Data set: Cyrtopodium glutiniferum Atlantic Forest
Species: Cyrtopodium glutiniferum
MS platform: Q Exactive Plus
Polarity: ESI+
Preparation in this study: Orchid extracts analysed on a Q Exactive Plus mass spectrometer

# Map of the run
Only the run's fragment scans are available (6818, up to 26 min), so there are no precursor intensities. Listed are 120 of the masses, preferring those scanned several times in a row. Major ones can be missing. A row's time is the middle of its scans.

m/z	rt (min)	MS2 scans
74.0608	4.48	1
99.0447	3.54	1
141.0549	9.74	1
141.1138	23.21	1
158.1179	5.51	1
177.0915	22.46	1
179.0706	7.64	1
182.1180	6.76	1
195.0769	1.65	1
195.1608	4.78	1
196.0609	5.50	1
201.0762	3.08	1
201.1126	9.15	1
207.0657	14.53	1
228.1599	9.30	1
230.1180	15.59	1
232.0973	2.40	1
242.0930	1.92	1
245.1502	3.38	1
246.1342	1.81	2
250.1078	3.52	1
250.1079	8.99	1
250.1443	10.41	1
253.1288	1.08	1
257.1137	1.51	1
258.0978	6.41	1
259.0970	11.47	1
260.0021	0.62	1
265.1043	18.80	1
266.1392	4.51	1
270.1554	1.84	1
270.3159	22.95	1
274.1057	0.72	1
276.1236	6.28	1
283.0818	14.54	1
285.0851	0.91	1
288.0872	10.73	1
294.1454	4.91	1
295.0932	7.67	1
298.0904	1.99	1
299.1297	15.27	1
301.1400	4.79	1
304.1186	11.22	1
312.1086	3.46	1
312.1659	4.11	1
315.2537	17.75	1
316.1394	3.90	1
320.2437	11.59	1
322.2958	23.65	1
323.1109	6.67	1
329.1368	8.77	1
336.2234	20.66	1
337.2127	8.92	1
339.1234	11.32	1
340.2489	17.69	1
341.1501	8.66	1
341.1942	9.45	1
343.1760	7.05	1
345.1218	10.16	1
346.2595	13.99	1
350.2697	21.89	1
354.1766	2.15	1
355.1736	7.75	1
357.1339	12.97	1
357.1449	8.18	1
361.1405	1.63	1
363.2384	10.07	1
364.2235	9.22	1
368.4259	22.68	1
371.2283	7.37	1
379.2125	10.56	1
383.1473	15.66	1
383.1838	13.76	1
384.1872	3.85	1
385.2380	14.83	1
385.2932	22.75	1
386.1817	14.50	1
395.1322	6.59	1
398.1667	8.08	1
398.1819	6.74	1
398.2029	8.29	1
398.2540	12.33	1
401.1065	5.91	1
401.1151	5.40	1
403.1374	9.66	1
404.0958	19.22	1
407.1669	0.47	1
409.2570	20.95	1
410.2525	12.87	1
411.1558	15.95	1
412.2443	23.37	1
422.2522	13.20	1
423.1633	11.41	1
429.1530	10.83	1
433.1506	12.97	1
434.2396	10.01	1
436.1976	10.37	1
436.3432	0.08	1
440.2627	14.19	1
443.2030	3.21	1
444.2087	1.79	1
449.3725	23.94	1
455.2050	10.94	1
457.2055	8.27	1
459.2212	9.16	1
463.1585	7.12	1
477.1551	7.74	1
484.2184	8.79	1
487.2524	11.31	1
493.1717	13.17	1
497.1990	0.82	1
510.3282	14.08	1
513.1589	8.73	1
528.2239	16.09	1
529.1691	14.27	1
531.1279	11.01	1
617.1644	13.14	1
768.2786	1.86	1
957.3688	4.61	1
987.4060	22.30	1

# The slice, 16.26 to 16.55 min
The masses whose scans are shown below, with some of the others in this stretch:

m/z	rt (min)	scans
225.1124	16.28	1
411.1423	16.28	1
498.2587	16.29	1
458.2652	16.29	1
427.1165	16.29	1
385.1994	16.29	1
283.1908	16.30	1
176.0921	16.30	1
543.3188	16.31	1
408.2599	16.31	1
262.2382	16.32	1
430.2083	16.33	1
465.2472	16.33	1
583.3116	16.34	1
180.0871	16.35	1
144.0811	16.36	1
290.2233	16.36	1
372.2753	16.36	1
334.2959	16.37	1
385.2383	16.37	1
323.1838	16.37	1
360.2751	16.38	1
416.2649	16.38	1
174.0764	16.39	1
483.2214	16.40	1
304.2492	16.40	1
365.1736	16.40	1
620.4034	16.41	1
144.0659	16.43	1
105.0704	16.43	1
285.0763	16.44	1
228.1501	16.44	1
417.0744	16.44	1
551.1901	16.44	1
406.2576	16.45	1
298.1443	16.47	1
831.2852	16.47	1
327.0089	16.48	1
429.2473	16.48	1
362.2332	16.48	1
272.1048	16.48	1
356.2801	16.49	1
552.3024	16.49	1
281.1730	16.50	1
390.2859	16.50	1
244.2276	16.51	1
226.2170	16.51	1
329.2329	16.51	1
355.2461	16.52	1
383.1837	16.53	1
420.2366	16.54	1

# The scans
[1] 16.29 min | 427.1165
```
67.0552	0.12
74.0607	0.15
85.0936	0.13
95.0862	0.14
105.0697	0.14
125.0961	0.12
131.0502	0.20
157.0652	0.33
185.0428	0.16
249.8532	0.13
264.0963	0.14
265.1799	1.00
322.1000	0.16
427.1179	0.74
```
Small ions: 157.0652 C11H9O+, 95.0862 C7H11+, 74.0607 C3H8NO+.

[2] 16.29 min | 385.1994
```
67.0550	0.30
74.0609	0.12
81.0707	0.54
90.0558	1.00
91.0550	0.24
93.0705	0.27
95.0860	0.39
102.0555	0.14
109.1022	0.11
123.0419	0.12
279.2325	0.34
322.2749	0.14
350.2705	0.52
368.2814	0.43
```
Small ions: 109.1022 C8H13+, 102.0555 C4H8NO2+, 95.0860 C7H11+, 93.0705 C7H9+, 91.0550 C7H7+, 90.0558 C3H8NO2+, 81.0707 C6H9+, 74.0609 C3H8NO+, 67.0550 C5H7+. Often a marker: 91.0550 (benzyl or tropylium); isomers are possible.

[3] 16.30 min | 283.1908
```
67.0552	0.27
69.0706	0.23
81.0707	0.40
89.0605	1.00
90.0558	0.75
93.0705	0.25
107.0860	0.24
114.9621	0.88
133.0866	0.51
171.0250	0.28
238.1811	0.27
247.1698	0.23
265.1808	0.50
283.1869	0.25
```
Ion C16H27O4+, likely [M+H]+ of C16H26O4; structure open.
Peaks:
- m/z 265.1808 C16H25O3+ (loss of H2O)
- m/z 247.1698 C16H23O2+ (loss of 2 H2O)
- m/z 107.0860 C8H11+ (loss of C8H16O4)
- m/z 93.0705 C7H9+ (loss of C9H18O4)
- m/z 81.0707 C6H9+
- m/z 69.0706 C5H9+
- m/z 67.0552 C5H7+

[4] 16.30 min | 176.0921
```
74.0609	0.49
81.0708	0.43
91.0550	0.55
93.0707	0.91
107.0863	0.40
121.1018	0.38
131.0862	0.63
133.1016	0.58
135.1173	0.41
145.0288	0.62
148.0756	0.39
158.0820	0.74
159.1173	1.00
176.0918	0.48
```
Ion C7H14NO4+, likely [M+H]+ of C7H13NO4; structure open. Some main peaks are unassigned, so the spectrum may be mixed.

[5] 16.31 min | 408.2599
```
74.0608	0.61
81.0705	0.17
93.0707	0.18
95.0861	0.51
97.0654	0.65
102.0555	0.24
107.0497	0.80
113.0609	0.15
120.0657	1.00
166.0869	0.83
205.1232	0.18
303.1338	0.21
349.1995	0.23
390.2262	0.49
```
Small ions: 107.0497 C7H7O+, 102.0555 C4H8NO2+, 97.0654 C6H9O+, 95.0861 C7H11+, 93.0707 C7H9+, 81.0705 C6H9+, 74.0608 C3H8NO+.

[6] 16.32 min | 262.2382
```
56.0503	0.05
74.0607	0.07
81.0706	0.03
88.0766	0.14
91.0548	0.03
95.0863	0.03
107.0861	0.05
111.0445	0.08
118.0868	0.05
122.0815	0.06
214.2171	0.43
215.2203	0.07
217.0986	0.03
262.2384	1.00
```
Ion C14H32NO3+, likely [M+H]+ of C14H31NO3; structure open.
Peaks:
- m/z 262.2384 C14H32NO3+ precursor
- m/z 214.2171 C13H28NO+ (loss of CH4O2)
- m/z 122.0815 C4H12NO3+ (loss of C10H20)
- m/z 118.0868 C5H12NO2+ (loss of C9H20O)
- m/z 107.0861 C8H11+
- m/z 95.0863 C7H11+
- m/z 91.0548 C7H7+
- m/z 88.0766 C4H10NO+ (loss of C10H22O2)
- m/z 81.0706 C6H9+
- m/z 74.0607 C3H8NO+ (loss of C11H24O2)
- m/z 56.0503 C3H6N+

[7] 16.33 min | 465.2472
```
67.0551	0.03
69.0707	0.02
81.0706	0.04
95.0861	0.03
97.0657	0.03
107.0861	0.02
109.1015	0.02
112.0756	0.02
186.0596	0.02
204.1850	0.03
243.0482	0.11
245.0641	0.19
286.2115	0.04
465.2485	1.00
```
Ion C23H38NaO8+, likely [M+Na]+ of C23H38O8; structure open. A better scan would help confirm this.
Peaks:
- m/z 465.2485 C23H38NaO8+ precursor
- m/z 245.0641 C8H14NaO7+
- m/z 243.0482 C8H12NaO7+
- m/z 109.1015 C8H13+
- m/z 107.0861 C8H11+
- m/z 97.0657 C6H9O+
- m/z 95.0861 C7H11+
- m/z 81.0706 C6H9+
- m/z 69.0707 C5H9+
- m/z 67.0551 C5H7+

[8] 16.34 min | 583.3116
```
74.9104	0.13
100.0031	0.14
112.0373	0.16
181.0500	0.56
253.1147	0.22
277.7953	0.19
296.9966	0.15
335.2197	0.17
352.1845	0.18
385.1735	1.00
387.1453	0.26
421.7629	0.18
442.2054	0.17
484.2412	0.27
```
Ion C29H44N4NaO7+, likely [M+Na]+ of C29H44N4O7; structure open. A better scan would help confirm this.
Peaks:
- m/z 387.1453 C21H23O7+ (loss of C8H21N4Na)
- m/z 385.1735 C16H25N4O7+ (loss of C13H19Na)
- m/z 352.1845 C26H24O+•
- m/z 335.2197 C15H31N2O6+
- m/z 253.1147 C7H17N4O6+
- m/z 112.0373 C3H7NNaO2+
- m/z 100.0031 C3H2NO3+

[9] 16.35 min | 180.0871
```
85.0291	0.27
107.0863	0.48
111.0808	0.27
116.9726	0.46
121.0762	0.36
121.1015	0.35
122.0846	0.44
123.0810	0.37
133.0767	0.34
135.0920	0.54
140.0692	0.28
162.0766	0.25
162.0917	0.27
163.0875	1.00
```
Ion C6H14NO5+, likely [M+H]+ of C6H13NO5; structure open. Some main peaks are unassigned, so the spectrum may be mixed.

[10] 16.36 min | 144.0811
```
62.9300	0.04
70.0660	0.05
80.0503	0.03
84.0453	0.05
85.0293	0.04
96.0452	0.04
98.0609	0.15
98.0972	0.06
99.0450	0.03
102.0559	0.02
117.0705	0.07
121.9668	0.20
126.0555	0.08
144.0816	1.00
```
Ion formula probably C10H10N+.

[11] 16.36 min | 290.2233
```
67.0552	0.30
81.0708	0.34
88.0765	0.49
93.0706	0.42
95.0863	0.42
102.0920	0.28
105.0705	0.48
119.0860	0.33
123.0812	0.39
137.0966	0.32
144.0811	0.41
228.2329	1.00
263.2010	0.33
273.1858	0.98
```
Small ions: 144.0811 C10H10N+, 137.0966 C9H13O+, 123.0812 C8H11O+, 119.0860 C9H11+, 105.0705 C8H9+, 102.0920 C5H12NO+, 95.0863 C7H11+, 93.0706 C7H9+, 88.0765 C4H10NO+, 81.0708 C6H9+.

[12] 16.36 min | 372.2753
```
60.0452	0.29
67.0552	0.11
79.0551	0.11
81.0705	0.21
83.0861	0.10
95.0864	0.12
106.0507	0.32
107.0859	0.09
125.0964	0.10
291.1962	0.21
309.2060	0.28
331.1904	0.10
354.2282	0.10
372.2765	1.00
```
Ion formula probably C20H38NO5+.
Peaks:
- m/z 372.2765 C20H38NO5+ precursor
- m/z 291.1962 C18H27O3+
- m/z 125.0964 C8H13O+
- m/z 107.0859 C8H11+
- m/z 106.0507 C3H8NO3+
- m/z 95.0864 C7H11+
- m/z 83.0861 C6H11+
- m/z 81.0705 C6H9+
- m/z 79.0551 C6H7+
- m/z 67.0552 C5H7+
- m/z 60.0452 C2H6NO+

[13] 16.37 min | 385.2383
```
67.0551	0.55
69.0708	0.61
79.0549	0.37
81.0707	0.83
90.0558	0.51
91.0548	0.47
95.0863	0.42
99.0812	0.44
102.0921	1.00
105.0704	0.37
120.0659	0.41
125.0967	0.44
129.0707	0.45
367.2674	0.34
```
Composition C24H33O4+; not identified further.
Peaks:
- m/z 129.0707 C10H9+
- m/z 125.0967 C8H13O+
- m/z 105.0704 C8H9+
- m/z 99.0812 C6H11O+
- m/z 95.0863 C7H11+
- m/z 91.0548 C7H7+
- m/z 81.0707 C6H9+
- m/z 79.0549 C6H7+
- m/z 69.0708 C5H9+
- m/z 67.0551 C5H7+

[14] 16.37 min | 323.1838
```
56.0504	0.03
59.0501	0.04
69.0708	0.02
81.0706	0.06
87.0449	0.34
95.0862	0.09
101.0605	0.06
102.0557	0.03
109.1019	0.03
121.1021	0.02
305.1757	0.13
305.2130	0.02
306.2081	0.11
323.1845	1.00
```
Ion formula probably C16H28NaO5+.
Peaks:
- m/z 323.1845 C16H28NaO5+ precursor
- m/z 121.1021 C9H13+
- m/z 109.1019 C8H13+
- m/z 101.0605 C5H9O2+
- m/z 95.0862 C7H11+
- m/z 87.0449 C4H7O2+
- m/z 81.0706 C6H9+
- m/z 69.0708 C5H9+
- m/z 59.0501 C3H7O+

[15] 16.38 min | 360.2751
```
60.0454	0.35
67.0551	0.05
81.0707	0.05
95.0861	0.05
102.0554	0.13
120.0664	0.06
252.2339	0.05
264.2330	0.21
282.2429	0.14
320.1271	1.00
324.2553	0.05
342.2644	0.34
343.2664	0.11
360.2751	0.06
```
Ion C19H38NO5+, likely [M+H]+ of C19H37NO5; structure open.

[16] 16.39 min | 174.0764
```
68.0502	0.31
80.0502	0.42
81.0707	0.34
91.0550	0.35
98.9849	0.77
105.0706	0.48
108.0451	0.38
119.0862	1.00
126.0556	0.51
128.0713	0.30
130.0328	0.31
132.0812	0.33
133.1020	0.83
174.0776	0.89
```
Ion formula probably C7H12NO4+.

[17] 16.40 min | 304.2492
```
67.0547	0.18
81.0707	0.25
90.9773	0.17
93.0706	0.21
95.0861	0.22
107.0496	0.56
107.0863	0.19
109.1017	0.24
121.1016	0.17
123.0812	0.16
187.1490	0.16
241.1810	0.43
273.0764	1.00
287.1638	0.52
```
Small ions: 95.0861 C7H11+, 93.0706 C7H9+, 81.0707 C6H9+, 67.0547 C5H7+.

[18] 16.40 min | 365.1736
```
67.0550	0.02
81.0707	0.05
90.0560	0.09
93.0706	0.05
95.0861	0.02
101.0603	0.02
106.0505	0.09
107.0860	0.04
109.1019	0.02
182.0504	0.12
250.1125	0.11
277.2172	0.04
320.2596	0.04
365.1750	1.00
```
Small ions: 109.1019 C8H13+, 107.0860 C8H11+, 106.0505 C3H8NO3+, 101.0603 C5H9O2+, 95.0861 C7H11+, 93.0706 C7H9+, 81.0707 C6H9+, 67.0550 C5H7+.

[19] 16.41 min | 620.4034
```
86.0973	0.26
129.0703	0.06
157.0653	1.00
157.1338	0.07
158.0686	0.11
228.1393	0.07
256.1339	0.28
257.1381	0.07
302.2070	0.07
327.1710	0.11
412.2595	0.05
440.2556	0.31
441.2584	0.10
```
Small ions: 157.0653 C11H9O+, 129.0703 C10H9+, 86.0973 C5H12N+. Often a marker: 86.0973 (leucine or isoleucine immonium); isomers are possible.

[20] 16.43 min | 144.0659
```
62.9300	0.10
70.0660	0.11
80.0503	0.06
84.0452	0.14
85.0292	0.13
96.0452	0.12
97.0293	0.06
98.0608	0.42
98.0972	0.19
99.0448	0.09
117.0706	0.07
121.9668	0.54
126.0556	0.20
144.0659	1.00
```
Composition C6H10NO3+; not identified further.
Peaks:
- m/z 144.0659 C6H10NO3+ precursor
- m/z 126.0556 C6H8NO2+ (loss of H2O)
- m/z 99.0448 C5H7O2+ (loss of CH3NO)
- m/z 98.0608 C5H8NO+ (loss of CH2O2)
- m/z 97.0293 C5H5O2+ (loss of CH5NO)
- m/z 96.0452 C5H6NO+ (loss of CH4O2)
- m/z 85.0292 C4H5O2+ (loss of C2H5NO)
- m/z 84.0452 C4H6NO+ (loss of C2H4O2)
- m/z 80.0503 C5H6N+ (loss of CH2O2 + H2O)
- m/z 70.0660 C4H8N+ (loss of C2H2O3)

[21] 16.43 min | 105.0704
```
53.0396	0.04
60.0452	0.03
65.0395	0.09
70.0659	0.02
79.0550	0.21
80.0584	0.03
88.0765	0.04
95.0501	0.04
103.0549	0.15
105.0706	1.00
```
Small ions: 103.0549 C8H7+, 79.0550 C6H7+.

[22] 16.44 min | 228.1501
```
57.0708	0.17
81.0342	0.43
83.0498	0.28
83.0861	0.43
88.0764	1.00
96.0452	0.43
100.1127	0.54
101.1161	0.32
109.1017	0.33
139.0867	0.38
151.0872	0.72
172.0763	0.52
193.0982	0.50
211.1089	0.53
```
Small ions: 109.1017 C8H13+, 100.1127 C6H14N+, 83.0861 C6H11+.

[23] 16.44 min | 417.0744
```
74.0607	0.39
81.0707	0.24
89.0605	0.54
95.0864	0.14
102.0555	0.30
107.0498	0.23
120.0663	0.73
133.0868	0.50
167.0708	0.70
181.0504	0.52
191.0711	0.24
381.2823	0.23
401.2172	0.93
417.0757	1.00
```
Small ions: 133.0868 C6H13O3+, 120.0663 C4H10NO3+, 107.0498 C7H7O+, 102.0555 C4H8NO2+, 95.0864 C7H11+, 89.0605 C4H9O2+, 81.0707 C6H9+, 74.0607 C3H8NO+. Often a marker: 133.0868 (polyethylene glycol unit), 89.0605 (polyethylene glycol unit); isomers are possible.

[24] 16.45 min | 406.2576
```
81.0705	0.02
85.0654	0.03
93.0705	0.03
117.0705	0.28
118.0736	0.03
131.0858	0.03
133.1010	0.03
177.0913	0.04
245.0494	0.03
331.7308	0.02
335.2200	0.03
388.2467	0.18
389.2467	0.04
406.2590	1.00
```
Ion C21H37NNaO5+, likely [M+Na]+ of C21H37NO5; structure open. Class: Carboxylic acids and derivatives. Another ion of the same compound would help confirm this.
Peaks:
- m/z 406.2590 C21H37NNaO5+ precursor
- m/z 177.0913 C11H13O2+
- m/z 133.1010 C10H13+
- m/z 131.0858 C10H11+
- m/z 117.0705 C9H9+
- m/z 93.0705 C7H9+
- m/z 85.0654 C5H9O+
- m/z 81.0705 C6H9+

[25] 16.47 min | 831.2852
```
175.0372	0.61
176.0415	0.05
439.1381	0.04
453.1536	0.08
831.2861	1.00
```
Ion C42H48NaO16+, likely [M+Na]+ of C42H48O16; structure open.
Candidates for C42H48O16 [M+Na]+, with the chance of each:
- COc1cc(C(=O)C(CO)Oc2c(OC)cc(C3OCC4C(c5cc(OC)c(OC(CO)C(O)c6ccc(O)c(OC)c6)c(OC)c5)OCC34)cc2OC)ccc1O (in silico), p=7%
- COc1cc(C(=O)C(CO)Oc2ccc(C(O)C(CO)Oc3c(OC)cc(C4OCC5C(c6cc(OC)c(O)c(OC)c6)OCC45)cc3OC)cc2OC)ccc1O (in silico), p=3%
- COc1cc(C(=O)C(CO)Oc2c(OC)cc(C3OCC4C(c5cc(OC)c(OC(CO)C(O)c6cccc(O)c6OC)c(OC)c5)OCC34)cc2OC)ccc1O (in silico), p=3%
- other, p=87%
Peaks:
- m/z 831.2861 C42H48NaO16+ precursor
- m/z 453.1536 C23H26NaO8+
- m/z 439.1381 C22H24NaO8+
- m/z 175.0372 C8H8NaO3+

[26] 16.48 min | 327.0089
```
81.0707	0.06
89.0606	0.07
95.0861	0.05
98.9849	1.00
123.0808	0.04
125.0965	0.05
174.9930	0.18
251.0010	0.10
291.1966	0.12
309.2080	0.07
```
Ion formula probably C9H19Cl3O4P+.

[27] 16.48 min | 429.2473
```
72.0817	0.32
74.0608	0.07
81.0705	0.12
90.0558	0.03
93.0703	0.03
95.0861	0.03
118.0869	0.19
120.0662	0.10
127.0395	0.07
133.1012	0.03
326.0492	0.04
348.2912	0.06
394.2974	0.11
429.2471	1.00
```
Small ions: 127.0395 C6H7O3+, 120.0662 C4H10NO3+, 118.0869 C5H12NO2+, 95.0861 C7H11+, 93.0703 C7H9+, 90.0558 C3H8NO2+, 81.0705 C6H9+, 74.0608 C3H8NO+.

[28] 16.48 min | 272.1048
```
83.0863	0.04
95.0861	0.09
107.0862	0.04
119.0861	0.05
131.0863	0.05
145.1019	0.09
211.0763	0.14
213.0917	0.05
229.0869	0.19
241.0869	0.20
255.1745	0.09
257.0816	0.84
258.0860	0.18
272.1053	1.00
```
Small ions: 145.1019 C11H13+, 131.0863 C10H11+, 119.0861 C9H11+, 107.0862 C8H11+, 95.0861 C7H11+, 83.0863 C6H11+.

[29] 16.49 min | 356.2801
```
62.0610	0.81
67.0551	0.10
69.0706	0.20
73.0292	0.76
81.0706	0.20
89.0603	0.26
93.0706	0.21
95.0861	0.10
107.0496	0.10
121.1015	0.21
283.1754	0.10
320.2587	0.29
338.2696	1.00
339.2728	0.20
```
Mass differences fit H2O to 338.2696. Small ions: 121.1015 C9H13+, 107.0496 C7H7O+, 95.0861 C7H11+, 93.0706 C7H9+, 89.0603 C4H9O2+, 81.0706 C6H9+, 73.0292 C3H5O2+, 69.0706 C5H9+. Often a marker: 89.0603 (polyethylene glycol unit); isomers are possible.

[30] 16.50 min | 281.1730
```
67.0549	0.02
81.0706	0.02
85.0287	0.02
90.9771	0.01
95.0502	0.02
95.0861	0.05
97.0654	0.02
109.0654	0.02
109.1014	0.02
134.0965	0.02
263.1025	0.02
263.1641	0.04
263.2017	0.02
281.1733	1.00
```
Ion formula probably C14H26NaO4+. This spectrum alone may not be enough to confirm it.
Candidates for C14H26O4 [M+Na]+, with the chance of each:
- Tetradecanedioic acid, O=C(O)CCCCCCCCCCCCC(=O)O, p=12%
- other, p=88%
Peaks:
- m/z 281.1733 C14H26NaO4+ precursor
- m/z 263.1641 C14H24NaO3+ (loss of H2O)
- m/z 109.1014 C8H13+ (loss of C6H13NaO4)
- m/z 109.0654 C7H9O+
- m/z 97.0654 C6H9O+ (loss of C8H17NaO3)
- m/z 95.0861 C7H11+ (loss of C7H15NaO4)
- m/z 95.0502 C6H7O+
- m/z 85.0287 C4H5O2+ (loss of C10H21NaO2)
- m/z 81.0706 C6H9+
- m/z 67.0549 C5H7+

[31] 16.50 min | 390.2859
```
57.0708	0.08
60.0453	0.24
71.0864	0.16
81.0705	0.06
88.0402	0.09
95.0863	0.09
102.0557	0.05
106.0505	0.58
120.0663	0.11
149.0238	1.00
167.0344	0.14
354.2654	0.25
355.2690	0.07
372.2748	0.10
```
Ion C20H40NO6+, likely [M+H]+ of C20H39NO6; structure open.
Peaks:
- m/z 354.2654 C20H36NO4+ (loss of 2 H2O)
- m/z 167.0344 C8H7O4+
- m/z 149.0238 C8H5O3+
- m/z 120.0663 C4H10NO3+
- m/z 106.0505 C3H8NO3+
- m/z 102.0557 C4H8NO2+
- m/z 95.0863 C7H11+
- m/z 88.0402 C3H6NO2+
- m/z 81.0705 C6H9+
- m/z 71.0864 C5H11+
- m/z 60.0453 C2H6NO+
- m/z 57.0708 C4H9+

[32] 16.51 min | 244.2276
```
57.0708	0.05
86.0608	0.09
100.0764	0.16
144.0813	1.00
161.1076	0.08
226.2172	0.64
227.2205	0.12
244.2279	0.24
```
Ion C14H30NO2+, likely [M+H]+ of C14H29NO2; structure open. Some main peaks are unassigned, so the spectrum may be mixed.

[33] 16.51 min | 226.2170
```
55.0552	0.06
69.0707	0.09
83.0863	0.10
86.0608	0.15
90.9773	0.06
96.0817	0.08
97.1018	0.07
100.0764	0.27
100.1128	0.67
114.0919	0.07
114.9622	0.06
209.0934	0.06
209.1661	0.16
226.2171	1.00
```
Appears at about the same time as scan 32, and together they fit one molecule, C14H29NO2, as [M+H]+ there and [M+H-H2O]+ here. The ion is then C14H28NO+.
Peaks:
- m/z 226.2171 C14H28NO+ precursor
- m/z 114.0919 C6H12NO+ (loss of C8H16)
- m/z 100.1128 C6H14N+ (loss of C8H14O)
- m/z 100.0764 C5H10NO+ (loss of C9H18)
- m/z 97.1018 C7H13+ (loss of C7H15NO)
- m/z 96.0817 C6H10N+ (loss of C8H18O)
- m/z 86.0608 C4H8NO+ (loss of C10H20)
- m/z 83.0863 C6H11+ (loss of C8H17NO)
- m/z 69.0707 C5H9+ (loss of C9H19NO)
- m/z 55.0552 C4H7+ (loss of C10H21NO)

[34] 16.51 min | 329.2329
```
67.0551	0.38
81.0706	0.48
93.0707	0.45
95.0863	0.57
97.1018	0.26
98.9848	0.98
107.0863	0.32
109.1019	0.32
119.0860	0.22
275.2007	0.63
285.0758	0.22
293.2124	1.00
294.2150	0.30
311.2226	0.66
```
A weak lead: FA 18:2;O3, C18H32O5, [M+H]+.
Peaks:
- m/z 311.2226 C18H31O4+ (loss of H2O)
- m/z 293.2124 C18H29O3+ (loss of 2 H2O)
- m/z 119.0860 C9H11+
- m/z 109.1019 C8H13+
- m/z 107.0863 C8H11+
- m/z 97.1018 C7H13+
- m/z 95.0863 C7H11+
- m/z 93.0707 C7H9+
- m/z 81.0706 C6H9+
- m/z 67.0551 C5H7+

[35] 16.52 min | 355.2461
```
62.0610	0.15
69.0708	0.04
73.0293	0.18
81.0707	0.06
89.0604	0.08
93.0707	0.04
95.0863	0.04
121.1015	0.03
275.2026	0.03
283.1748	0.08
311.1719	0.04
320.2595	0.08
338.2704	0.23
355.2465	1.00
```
Ion C18H36NaO5+, likely [M+Na]+ of C18H36O5; structure open.

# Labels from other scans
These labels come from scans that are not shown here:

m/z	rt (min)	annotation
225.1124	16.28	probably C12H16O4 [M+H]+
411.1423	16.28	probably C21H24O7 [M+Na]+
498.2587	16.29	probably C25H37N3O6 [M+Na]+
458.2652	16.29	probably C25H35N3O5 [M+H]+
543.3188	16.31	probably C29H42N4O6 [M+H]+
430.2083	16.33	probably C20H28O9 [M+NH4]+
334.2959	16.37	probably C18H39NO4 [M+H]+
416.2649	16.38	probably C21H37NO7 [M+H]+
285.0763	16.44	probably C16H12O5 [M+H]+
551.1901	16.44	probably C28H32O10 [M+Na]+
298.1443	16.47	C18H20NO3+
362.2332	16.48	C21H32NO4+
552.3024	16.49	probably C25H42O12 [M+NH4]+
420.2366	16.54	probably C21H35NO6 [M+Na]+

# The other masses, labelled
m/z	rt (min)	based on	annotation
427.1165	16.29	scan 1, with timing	probably [M+K]+ of the molecule that gives 411.1423 (C21H24O7)
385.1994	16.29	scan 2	unknown
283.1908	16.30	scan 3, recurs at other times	probably C16H26O4 [M+H]+ (perhaps background, or a peak's tail)
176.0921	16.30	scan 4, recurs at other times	probably C7H13NO4 [M+H]+ (the spectrum may be mixed) (perhaps background, or a peak's tail)
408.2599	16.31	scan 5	unknown
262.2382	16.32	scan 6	probably C14H31NO3 [M+H]+
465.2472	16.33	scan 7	probably C23H38O8 [M+Na]+
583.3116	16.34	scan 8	probably C29H44N4O7 [M+Na]+
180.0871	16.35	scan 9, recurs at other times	probably C6H13NO5 [M+H]+ (the spectrum may be mixed) (perhaps background, or a peak's tail)
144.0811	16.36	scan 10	tentatively C10H10N+
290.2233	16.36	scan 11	unknown
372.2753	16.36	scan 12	tentatively C20H38NO5+
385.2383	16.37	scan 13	C24H33O4+
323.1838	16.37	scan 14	tentatively C16H28NaO5+
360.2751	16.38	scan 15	probably C19H37NO5 [M+H]+
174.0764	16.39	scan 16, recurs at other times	tentatively C7H12NO4+ (perhaps background, or a peak's tail)
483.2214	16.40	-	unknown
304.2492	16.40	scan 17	unknown
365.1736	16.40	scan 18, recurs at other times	unknown (perhaps background, or a peak's tail)
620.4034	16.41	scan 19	unknown
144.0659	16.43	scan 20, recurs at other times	C6H10NO3+ (perhaps background, or a peak's tail)
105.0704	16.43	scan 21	unknown
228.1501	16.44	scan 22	unknown
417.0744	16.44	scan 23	unknown
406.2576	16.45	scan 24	probably C21H37NO5 [M+Na]+
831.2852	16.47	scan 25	probably C42H48O16 [M+Na]+
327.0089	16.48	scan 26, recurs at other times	tentatively C9H19Cl3O4P+ (perhaps background, or a peak's tail)
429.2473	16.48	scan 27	unknown
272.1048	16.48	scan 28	unknown
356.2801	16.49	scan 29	unknown
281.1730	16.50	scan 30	tentatively C14H26NaO4+
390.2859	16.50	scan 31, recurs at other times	probably C20H39NO6 [M+H]+ (perhaps background, or a peak's tail)
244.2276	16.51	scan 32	probably C14H29NO2 [M+H]+ (the spectrum may be mixed)
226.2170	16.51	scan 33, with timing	probably [M+H-H2O]+ of the molecule that gives 244.2276 (C14H29NO2)
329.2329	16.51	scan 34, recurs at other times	tentatively FA 18:2;O3, C18H32O5 [M+H]+ (perhaps background, or a peak's tail)
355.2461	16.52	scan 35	probably C18H36O5 [M+Na]+
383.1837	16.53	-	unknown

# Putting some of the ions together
- At 16.28 min, 2 masses probably come from one molecule, C21H24O7: 411.1423 [M+Na]+ and 427.1165 [M+K]+.
- At 16.51 min, 2 masses probably come from one molecule, C14H29NO2: 244.2276 [M+H]+ and 226.2170 [M+H-H2O]+.